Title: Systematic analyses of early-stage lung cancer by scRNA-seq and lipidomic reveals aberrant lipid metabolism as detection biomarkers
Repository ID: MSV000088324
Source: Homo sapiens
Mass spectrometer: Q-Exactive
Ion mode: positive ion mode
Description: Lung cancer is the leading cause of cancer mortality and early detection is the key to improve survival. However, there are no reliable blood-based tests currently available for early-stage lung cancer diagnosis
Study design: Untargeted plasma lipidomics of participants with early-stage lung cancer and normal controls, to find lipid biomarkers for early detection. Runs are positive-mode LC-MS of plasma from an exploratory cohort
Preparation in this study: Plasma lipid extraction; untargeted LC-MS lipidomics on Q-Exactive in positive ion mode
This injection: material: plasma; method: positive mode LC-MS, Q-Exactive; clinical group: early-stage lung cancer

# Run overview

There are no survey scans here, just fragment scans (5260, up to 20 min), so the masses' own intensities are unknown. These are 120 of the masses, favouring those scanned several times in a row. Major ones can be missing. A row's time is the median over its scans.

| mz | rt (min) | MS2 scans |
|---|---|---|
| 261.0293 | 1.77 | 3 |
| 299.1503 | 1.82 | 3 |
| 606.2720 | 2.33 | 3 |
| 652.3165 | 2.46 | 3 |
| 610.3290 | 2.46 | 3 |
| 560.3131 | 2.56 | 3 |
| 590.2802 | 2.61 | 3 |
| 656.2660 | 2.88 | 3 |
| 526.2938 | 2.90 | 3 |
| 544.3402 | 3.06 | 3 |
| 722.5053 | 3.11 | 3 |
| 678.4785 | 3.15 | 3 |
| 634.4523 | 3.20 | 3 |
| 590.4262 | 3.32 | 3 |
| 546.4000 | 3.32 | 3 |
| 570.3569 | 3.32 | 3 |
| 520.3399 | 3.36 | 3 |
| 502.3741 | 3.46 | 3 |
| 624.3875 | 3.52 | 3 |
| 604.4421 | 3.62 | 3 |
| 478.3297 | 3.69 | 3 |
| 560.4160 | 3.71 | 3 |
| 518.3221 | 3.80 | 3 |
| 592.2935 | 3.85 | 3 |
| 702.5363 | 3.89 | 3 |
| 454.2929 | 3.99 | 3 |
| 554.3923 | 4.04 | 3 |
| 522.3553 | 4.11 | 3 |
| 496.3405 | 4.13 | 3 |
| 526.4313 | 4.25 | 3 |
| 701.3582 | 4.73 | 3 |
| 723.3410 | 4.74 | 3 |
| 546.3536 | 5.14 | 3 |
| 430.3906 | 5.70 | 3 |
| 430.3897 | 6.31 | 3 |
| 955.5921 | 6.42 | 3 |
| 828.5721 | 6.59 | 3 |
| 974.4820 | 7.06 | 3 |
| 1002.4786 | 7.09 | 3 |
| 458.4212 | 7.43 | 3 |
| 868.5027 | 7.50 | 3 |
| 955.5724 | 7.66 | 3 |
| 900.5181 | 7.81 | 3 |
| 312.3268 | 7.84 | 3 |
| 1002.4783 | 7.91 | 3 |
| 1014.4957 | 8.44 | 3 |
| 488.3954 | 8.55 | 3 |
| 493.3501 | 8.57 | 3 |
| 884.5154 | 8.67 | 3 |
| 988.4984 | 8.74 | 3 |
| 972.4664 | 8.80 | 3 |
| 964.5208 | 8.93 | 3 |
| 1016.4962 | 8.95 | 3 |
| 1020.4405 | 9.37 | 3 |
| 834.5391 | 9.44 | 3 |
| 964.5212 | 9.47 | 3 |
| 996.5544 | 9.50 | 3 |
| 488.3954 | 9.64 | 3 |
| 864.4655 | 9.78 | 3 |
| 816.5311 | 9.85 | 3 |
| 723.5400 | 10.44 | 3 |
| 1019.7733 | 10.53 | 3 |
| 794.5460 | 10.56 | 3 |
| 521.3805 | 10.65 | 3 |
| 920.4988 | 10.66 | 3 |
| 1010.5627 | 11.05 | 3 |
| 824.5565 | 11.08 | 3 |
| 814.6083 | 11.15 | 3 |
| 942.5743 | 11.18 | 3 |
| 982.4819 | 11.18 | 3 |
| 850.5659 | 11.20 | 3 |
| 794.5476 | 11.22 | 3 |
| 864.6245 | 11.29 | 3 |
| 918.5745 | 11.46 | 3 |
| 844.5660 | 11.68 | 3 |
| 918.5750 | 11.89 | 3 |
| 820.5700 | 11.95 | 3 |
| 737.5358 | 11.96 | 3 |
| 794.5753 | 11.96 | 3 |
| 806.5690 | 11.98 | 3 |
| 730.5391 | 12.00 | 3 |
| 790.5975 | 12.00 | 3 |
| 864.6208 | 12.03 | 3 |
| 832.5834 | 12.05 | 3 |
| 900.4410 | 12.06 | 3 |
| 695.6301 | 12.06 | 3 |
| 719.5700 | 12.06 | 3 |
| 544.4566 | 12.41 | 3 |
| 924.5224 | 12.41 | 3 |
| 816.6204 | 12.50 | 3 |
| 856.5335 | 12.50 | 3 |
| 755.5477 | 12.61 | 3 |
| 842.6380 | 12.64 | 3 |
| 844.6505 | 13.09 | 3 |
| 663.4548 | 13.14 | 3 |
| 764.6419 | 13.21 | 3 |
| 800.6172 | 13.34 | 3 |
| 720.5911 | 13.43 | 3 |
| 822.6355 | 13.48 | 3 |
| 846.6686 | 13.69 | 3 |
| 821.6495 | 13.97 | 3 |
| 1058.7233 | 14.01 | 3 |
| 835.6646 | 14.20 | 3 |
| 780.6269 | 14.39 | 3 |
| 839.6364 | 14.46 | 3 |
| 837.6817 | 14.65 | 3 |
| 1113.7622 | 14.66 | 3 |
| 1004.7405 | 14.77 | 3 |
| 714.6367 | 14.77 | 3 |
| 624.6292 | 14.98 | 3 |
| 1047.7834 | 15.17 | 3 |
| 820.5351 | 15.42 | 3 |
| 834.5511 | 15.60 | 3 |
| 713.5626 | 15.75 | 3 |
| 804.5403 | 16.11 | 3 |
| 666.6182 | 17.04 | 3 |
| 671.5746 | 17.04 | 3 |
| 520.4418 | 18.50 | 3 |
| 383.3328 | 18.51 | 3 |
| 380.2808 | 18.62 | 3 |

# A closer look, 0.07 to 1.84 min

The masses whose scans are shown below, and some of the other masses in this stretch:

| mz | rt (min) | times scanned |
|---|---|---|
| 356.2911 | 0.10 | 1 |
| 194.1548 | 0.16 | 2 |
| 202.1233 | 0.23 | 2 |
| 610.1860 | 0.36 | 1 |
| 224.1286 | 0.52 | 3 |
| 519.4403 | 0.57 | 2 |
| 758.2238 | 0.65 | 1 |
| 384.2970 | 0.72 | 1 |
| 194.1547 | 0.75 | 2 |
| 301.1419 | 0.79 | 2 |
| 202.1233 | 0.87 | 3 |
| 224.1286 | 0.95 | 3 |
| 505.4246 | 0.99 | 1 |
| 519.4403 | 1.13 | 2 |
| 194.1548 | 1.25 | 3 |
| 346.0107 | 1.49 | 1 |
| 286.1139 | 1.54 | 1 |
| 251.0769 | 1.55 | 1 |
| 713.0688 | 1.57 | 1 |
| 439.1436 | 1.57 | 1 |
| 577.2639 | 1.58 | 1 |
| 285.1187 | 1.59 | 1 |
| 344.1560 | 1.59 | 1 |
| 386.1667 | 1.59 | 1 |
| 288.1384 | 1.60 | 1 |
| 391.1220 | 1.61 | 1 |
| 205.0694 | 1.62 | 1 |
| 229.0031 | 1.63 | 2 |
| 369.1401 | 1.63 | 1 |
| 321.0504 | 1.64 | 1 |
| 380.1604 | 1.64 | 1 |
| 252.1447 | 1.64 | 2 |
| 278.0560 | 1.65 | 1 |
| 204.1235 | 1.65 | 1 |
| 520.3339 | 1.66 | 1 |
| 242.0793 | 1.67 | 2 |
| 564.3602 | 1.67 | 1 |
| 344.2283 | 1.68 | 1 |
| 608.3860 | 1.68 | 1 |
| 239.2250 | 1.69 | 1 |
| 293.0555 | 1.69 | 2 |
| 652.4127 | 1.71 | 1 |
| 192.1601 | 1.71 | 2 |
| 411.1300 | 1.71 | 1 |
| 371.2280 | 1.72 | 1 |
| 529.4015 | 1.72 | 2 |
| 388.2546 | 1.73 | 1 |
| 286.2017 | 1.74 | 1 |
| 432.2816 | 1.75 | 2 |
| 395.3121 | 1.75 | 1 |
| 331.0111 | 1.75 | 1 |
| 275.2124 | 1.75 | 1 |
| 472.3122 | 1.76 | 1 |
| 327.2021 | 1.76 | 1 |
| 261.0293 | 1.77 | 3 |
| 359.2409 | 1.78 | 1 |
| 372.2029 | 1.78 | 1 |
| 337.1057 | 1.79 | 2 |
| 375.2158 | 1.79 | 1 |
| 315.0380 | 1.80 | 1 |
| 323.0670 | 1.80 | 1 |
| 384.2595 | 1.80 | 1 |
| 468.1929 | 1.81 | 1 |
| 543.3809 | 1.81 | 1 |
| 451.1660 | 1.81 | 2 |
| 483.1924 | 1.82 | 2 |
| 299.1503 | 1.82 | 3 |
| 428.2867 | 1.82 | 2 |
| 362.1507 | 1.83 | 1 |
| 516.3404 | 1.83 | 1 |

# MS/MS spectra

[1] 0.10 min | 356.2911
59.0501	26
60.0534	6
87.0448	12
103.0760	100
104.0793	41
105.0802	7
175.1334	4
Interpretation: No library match. Formula: undetermined. By mass alone: 87.0448 C4H7O2+, 59.0501 C3H7O+.

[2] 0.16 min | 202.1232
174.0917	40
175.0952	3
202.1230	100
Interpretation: [M+H]+ of C13H15NO; best candidate, uncertain: 6-ethoxy-2,4-dimethylquinoline, CCOc1ccc2nc(C)cc(C)c2c1. Class: Quinolines and derivatives.
Possible structures for C13H15NO [M+H]+ (probability): 6-ethoxy-2,4-dimethylquinoline, CCOc1ccc2nc(C)cc(C)c2c1 0.67; none of these 0.33
Peak formulas, by exact mass: 174.0917 C11H12NO+; 202.1230 C13H16NO+ (precursor)

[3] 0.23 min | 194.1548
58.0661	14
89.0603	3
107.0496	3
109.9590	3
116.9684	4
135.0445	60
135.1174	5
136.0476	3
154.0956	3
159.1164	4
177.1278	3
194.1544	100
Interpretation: Ion C12H20NO+, likely [M+H]+ of C12H19NO; structure open.

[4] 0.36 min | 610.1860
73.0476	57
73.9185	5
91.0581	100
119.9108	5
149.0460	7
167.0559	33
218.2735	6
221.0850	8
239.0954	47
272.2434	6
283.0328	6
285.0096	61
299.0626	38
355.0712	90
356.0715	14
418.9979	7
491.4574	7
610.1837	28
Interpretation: Likely siloxane background ion.

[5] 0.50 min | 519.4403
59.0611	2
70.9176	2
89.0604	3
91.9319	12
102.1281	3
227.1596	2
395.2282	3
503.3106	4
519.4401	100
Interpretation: The ion is C31H60NaO4+. Another ion of the same compound would help confirm this.

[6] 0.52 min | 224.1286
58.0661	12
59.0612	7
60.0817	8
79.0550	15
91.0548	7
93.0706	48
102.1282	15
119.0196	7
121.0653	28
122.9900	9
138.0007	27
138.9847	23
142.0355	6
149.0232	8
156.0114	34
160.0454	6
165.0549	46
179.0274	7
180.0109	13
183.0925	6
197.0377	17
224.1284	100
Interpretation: Tentative composition C12H18NO3+.

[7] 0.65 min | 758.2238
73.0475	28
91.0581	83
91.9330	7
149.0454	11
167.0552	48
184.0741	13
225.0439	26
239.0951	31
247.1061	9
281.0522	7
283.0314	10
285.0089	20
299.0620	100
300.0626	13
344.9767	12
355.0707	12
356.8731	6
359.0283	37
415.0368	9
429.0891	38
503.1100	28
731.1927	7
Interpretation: Likely siloxane background ion.

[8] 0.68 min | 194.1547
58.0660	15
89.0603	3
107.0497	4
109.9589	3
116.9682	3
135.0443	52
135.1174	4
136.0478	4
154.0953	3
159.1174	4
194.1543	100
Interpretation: Ion C12H20NO+, likely [M+H]+ of C12H19NO; structure open.

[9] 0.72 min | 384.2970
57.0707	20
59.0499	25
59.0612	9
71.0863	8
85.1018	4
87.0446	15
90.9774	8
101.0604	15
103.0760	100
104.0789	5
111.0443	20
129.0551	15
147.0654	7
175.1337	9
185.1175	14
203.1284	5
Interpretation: Tentative composition C18H42NO7+.
Possible structures for C18H38O7 [M+NH4]+ (probability): COCCOCC(COCCOC)(COCCOC)COC(C)(C)C 0.04; CCCCOCCOCCOCOCOCCOCCOCCCC (in silico) 0.04; CCCCCOCCOCCOCCOCCOCCOCCOC 0.04; none of these 0.88
Peak formulas, by exact mass: 57.0707 C4H9+; 59.0499 C3H7O+; 71.0863 C5H11+; 85.1018 C6H13+; 87.0446 C4H7O2+; 101.0604 C5H9O2+; 103.0760 C5H11O2+; 111.0443 C6H7O2+; 129.0551 C6H9O3+; 147.0654 C6H11O4+; 175.1337 C9H19O3+; 185.1175 C10H17O3+; 203.1284 C10H19O4+

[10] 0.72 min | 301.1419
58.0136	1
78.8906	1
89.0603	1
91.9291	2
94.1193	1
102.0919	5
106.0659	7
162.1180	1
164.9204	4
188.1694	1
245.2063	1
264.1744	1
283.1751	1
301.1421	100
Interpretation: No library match. Formula: undetermined. By mass alone: 106.0659 C7H8N+, 89.0603 C4H9O2+. Often a marker: 89.0603 (polyethylene glycol unit); isomers are possible.

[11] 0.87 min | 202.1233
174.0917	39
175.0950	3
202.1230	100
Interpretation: [M+H]+ of C13H15NO; best candidate, uncertain: 6-ethoxy-2,4-dimethylquinoline, CCOc1ccc2nc(C)cc(C)c2c1.
Possible structures for C13H15NO [M+H]+ (probability): 6-ethoxy-2,4-dimethylquinoline, CCOc1ccc2nc(C)cc(C)c2c1 0.66; none of these 0.34
Peak formulas, by exact mass: 174.0917 C11H12NO+; 202.1230 C13H16NO+ (precursor)

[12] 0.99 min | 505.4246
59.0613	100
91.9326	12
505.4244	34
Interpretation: The ion is C30H58NaO4+. Another ion of the same compound would help confirm this. Some main peaks are unassigned, so the spectrum may be mixed.

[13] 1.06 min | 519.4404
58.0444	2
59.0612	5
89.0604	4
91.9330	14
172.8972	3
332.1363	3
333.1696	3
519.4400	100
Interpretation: Tentative composition C31H60NaO4+. Another ion of the same compound would help confirm this.

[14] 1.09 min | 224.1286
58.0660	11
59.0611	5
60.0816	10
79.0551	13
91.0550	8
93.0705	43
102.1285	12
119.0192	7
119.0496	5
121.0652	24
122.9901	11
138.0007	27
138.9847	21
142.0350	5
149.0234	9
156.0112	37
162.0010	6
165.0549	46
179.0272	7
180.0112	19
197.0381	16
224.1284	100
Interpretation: Tentative composition C12H18NO3+.

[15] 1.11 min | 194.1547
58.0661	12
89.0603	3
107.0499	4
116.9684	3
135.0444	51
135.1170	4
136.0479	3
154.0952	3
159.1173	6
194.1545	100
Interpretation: Ion C12H20NO+, likely [M+H]+ of C12H19NO; structure open.

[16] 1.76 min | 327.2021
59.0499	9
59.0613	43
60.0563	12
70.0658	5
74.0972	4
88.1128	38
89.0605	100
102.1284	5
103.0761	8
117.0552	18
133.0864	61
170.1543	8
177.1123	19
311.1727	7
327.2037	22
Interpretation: C14H30O8, seen as [M+H]+; assigned to heptaethylene glycol, OCCOCCOCCOCCOCCOCCOCCO. This scan alone may not settle the call.
Possible structures for C14H30O8 [M+H]+ (probability): heptaethylene glycol, OCCOCCOCCOCCOCCOCCOCCO 0.93; none of these 0.07
Peak formulas, by exact mass: 59.0499 C3H7O+; 89.0605 C4H9O2+; 103.0761 C5H11O2+; 117.0552 C5H9O3+; 133.0864 C6H13O3+; 177.1123 C8H17O4+; 311.1727 C13H27O8+; 327.2037 C14H31O8+ (precursor)

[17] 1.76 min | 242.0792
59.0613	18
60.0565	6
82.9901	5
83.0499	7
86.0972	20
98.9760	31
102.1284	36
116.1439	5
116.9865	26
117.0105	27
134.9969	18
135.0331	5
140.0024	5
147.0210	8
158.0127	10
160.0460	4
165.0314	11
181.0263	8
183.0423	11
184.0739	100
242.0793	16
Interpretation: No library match. Formula: undetermined. By mass alone: 102.1284 C6H16N+, 86.0972 C5H12N+, 59.0613 C2H7N2+.

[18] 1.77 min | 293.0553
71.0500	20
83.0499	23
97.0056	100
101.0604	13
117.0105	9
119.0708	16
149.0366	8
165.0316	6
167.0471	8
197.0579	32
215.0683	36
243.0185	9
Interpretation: Ion C7H19O8P2+, likely [M+H]+ of C7H18O8P2; structure open. Class: Organic phosphonic acids and derivatives. This scan alone may not settle the call.
Possible structures for C7H18O8P2 [M+H]+ (probability): CP(=O)(O)OCC(CO)(CO)COP(C)(=O)O 0.37; none of these 0.63
Peak formulas, by exact mass: 71.0500 C4H7O+; 83.0499 C5H7O+; 97.0056 CH6O3P+; 101.0604 C5H9O2+; 119.0708 C5H11O3+; 149.0366 C5H10O3P+; 165.0316 C5H10O4P+; 167.0471 C5H12O4P+; 197.0579 C6H14O5P+; 243.0185 C6H13O6P2+

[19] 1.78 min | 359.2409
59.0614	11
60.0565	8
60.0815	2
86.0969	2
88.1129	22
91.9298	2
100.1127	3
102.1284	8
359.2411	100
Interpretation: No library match. Ranked ion formulas (unconfirmed): C15H31N6O4+ 0.16. By mass alone: 102.1284 C6H16N+, 100.1127 C6H14N+, 88.1129 C5H14N+, 86.0969 C5H12N+, 60.0815 C3H10N+, 59.0614 C2H7N2+.

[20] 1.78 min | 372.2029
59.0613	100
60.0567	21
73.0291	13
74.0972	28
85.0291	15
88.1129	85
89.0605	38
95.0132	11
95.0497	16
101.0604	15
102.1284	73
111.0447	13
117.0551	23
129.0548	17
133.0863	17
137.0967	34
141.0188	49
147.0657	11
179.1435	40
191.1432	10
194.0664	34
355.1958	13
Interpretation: Tentative composition C18H30NO7+.
Peak formulas, by exact mass: 73.0291 C3H5O2+; 85.0291 C4H5O2+; 89.0605 C4H9O2+; 95.0132 C5H3O2+; 95.0497 C6H7O+; 101.0604 C5H9O2+; 111.0447 C6H7O2+; 117.0551 C5H9O3+; 129.0548 C6H9O3+; 133.0863 C6H13O3+; 137.0967 C9H13O+; 141.0188 C6H5O4+; 147.0657 C6H11O4+; 179.1435 C12H19O+; 191.1432 C13H19O+; 194.0664 C6H12NO6+

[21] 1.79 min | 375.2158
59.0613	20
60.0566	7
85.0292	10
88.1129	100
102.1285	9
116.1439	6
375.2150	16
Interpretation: The ion is C22H31O5+. This scan alone may not settle the call. Some main peaks are unassigned, so the spectrum may be mixed.

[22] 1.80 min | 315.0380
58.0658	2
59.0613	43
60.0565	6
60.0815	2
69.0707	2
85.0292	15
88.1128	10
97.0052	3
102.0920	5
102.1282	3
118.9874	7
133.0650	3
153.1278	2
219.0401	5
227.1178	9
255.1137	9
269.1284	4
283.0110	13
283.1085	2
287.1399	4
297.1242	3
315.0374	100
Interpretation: Tentative composition C7H18NaO8P2+. This scan alone may not settle the call.

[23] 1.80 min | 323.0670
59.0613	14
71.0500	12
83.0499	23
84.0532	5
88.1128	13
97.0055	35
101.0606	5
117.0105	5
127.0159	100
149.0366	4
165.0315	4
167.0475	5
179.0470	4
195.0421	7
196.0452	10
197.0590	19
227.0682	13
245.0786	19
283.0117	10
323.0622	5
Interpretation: Tentative composition C8H21O9P2+.
Peak formulas, by exact mass: 71.0500 C4H7O+; 83.0499 C5H7O+; 97.0055 CH6O3P+; 101.0606 C5H9O2+; 127.0159 C2H8O4P+; 149.0366 C5H10O3P+; 165.0315 C5H10O4P+; 167.0475 C5H12O4P+; 179.0470 C6H12O4P+; 195.0421 C6H12O5P+; 197.0590 C6H14O5P+; 227.0682 C7H16O6P+

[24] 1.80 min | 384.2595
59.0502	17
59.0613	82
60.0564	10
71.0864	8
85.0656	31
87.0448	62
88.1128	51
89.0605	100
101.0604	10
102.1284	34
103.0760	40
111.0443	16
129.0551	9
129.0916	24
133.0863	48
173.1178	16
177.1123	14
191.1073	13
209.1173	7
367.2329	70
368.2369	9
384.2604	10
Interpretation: Tentative composition C17H38NO8+.
Peak formulas, by exact mass: 59.0502 C3H7O+; 71.0864 C5H11+; 85.0656 C5H9O+; 87.0448 C4H7O2+; 89.0605 C4H9O2+; 101.0604 C5H9O2+; 103.0760 C5H11O2+; 111.0443 C6H7O2+; 129.0551 C6H9O3+; 129.0916 C7H13O2+; 133.0863 C6H13O3+; 173.1178 C9H17O3+; 177.1123 C8H17O4+; 191.1073 C12H15O2+; 209.1173 C12H17O3+; 367.2329 C17H35O8+; 384.2604 C17H38NO8+ (precursor)

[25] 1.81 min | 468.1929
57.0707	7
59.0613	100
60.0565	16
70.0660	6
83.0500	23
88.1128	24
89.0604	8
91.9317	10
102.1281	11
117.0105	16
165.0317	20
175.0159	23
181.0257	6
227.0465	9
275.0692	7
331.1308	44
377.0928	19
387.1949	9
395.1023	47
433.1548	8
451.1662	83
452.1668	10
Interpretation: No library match. Ranked ion formulas (unconfirmed): C20H30N5O6S+ 0.11. Precursor loses NH3 to 451.1662. By mass alone: 102.1281 C6H16N+, 89.0604 C4H9O2+, 88.1128 C5H14N+, 70.0660 C4H8N+, 59.0613 C2H7N2+, 57.0707 C4H9+.

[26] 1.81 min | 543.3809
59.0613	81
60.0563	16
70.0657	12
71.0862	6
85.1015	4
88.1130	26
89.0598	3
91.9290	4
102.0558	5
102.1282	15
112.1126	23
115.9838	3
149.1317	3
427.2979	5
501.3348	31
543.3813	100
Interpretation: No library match. Ranked ion formulas (unconfirmed): C32H51N2O5+ 0.28. Precursor loses C3H6 to 501.3348. By mass alone: 112.1126 C7H14N+, 102.1282 C6H16N+, 102.0558 C4H8NO2+, 88.1130 C5H14N+, 85.1015 C6H13+, 71.0862 C5H11+, 70.0657 C4H8N+, 59.0613 C2H7N2+.

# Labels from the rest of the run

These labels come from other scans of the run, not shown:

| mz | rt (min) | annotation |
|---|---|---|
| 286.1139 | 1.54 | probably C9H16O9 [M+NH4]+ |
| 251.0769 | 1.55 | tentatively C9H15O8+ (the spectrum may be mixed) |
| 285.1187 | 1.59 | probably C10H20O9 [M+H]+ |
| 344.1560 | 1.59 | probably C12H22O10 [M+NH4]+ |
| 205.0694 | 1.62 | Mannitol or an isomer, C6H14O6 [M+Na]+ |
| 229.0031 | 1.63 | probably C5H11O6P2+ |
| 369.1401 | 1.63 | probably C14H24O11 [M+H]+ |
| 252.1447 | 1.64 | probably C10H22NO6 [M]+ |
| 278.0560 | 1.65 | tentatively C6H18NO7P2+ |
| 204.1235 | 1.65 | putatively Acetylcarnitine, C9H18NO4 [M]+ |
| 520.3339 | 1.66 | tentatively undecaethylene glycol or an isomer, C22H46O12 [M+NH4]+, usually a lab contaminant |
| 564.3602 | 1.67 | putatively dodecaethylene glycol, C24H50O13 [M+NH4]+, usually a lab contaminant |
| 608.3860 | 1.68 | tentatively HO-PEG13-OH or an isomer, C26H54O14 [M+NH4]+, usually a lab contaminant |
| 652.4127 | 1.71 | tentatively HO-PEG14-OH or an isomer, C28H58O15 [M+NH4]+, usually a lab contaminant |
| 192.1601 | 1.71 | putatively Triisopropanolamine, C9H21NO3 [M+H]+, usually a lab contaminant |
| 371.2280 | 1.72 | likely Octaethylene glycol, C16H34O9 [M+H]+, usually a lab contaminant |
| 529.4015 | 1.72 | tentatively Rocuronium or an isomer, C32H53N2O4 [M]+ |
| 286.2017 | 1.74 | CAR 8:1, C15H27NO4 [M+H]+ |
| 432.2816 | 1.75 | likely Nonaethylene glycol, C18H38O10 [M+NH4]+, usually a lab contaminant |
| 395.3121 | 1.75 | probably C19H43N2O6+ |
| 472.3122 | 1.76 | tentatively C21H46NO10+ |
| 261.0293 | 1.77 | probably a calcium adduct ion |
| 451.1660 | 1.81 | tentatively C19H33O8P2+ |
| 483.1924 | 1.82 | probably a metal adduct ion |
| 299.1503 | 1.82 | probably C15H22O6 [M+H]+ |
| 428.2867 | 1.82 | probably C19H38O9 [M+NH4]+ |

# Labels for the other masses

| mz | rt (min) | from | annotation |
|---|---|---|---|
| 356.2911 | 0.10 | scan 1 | unassigned |
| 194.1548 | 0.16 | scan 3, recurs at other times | probably C12H19NO [M+H]+ (perhaps background, or a peak's tail) |
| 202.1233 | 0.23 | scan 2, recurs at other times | tentatively 6-ethoxy-2,4-dimethylquinoline, C13H15NO [M+H]+ (perhaps background, or a peak's tail) |
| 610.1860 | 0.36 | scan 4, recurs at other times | probably a siloxane background ion (perhaps background, or a peak's tail) |
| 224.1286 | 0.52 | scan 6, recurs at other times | tentatively C12H18NO3+ (perhaps background, or a peak's tail) |
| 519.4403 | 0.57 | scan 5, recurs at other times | probably C31H60NaO4+ (perhaps background, or a peak's tail) |
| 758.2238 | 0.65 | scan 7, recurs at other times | probably a siloxane background ion (perhaps background, or a peak's tail) |
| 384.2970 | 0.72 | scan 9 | tentatively C18H42NO7+ |
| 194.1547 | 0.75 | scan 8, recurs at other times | probably C12H19NO [M+H]+ (perhaps background, or a peak's tail) |
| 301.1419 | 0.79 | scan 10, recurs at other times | unassigned (perhaps background, or a peak's tail) |
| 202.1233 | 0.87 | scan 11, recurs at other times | tentatively 6-ethoxy-2,4-dimethylquinoline, C13H15NO [M+H]+ (perhaps background, or a peak's tail) |
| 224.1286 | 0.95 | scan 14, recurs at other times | tentatively C12H18NO3+ (perhaps background, or a peak's tail) |
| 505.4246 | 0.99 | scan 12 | probably C30H58NaO4+ (the spectrum may be mixed) |
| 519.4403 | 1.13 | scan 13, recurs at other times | tentatively C31H60NaO4+ (perhaps background, or a peak's tail) |
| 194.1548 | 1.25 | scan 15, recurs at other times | probably C12H19NO [M+H]+ (perhaps background, or a peak's tail) |
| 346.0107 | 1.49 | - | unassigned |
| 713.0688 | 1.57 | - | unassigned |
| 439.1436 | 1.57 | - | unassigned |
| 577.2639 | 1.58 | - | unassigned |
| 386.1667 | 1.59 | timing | probably [M+NH4]+ of the molecule that gives 369.1401 (C14H24O11) |
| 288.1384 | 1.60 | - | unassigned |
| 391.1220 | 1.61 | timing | probably [M+Na]+ of the molecule that gives 369.1401 (C14H24O11) |
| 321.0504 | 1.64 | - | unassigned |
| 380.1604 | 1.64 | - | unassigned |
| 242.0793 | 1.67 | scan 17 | unassigned |
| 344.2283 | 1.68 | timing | probably [M+NH4]+ of the molecule that gives 327.2021 (likely heptaethylene glycol), usually a lab contaminant |
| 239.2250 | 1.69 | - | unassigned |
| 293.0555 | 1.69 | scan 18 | probably C7H18O8P2 [M+H]+ |
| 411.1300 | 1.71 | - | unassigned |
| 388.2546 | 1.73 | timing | probably [M+NH4]+ of the molecule that gives 371.2280 (likely Octaethylene glycol), usually a lab contaminant |
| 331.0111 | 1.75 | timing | probably [M+K]+ of the molecule that gives 293.0555 (C7H18O8P2) |
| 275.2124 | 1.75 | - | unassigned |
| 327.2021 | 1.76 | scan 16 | likely heptaethylene glycol, C14H30O8 [M+H]+, usually a lab contaminant |
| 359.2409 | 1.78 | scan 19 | unassigned |
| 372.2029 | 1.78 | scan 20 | tentatively C18H30NO7+ |
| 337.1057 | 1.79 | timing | probably [M+K]+ of the molecule that gives 299.1503 (C15H22O6) |
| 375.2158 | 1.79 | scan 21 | probably C22H31O5+ (the spectrum may be mixed) |
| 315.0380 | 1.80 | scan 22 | tentatively C7H18NaO8P2+ |
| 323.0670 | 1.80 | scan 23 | tentatively C8H21O9P2+ |
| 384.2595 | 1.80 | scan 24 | tentatively C17H38NO8+ |
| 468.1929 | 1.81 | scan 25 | unassigned |
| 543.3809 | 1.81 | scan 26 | unassigned |
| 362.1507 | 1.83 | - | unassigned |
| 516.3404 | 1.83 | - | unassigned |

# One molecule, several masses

- At 1.63 min, 3 masses probably come from one molecule, C14H24O11: 369.1401 [M+H]+, 391.1220 [M+Na]+ and 386.1667 [M+NH4]+.
- At 1.69 min, 2 masses probably come from one molecule, C7H18O8P2: 293.0555 [M+H]+ and 331.0111 [M+K]+.
- At 1.72 min, 2 masses probably come from one molecule, likely Octaethylene glycol (C16H34O9), usually a lab contaminant: 371.2280 [M+H]+ and 388.2546 [M+NH4]+.
- At 1.76 min, 2 masses probably come from one molecule, likely heptaethylene glycol (C14H30O8), usually a lab contaminant: 327.2021 [M+H]+ and 344.2283 [M+NH4]+.
- At 1.82 min, 2 masses probably come from one molecule, C15H22O6: 299.1503 [M+H]+ and 337.1057 [M+K]+.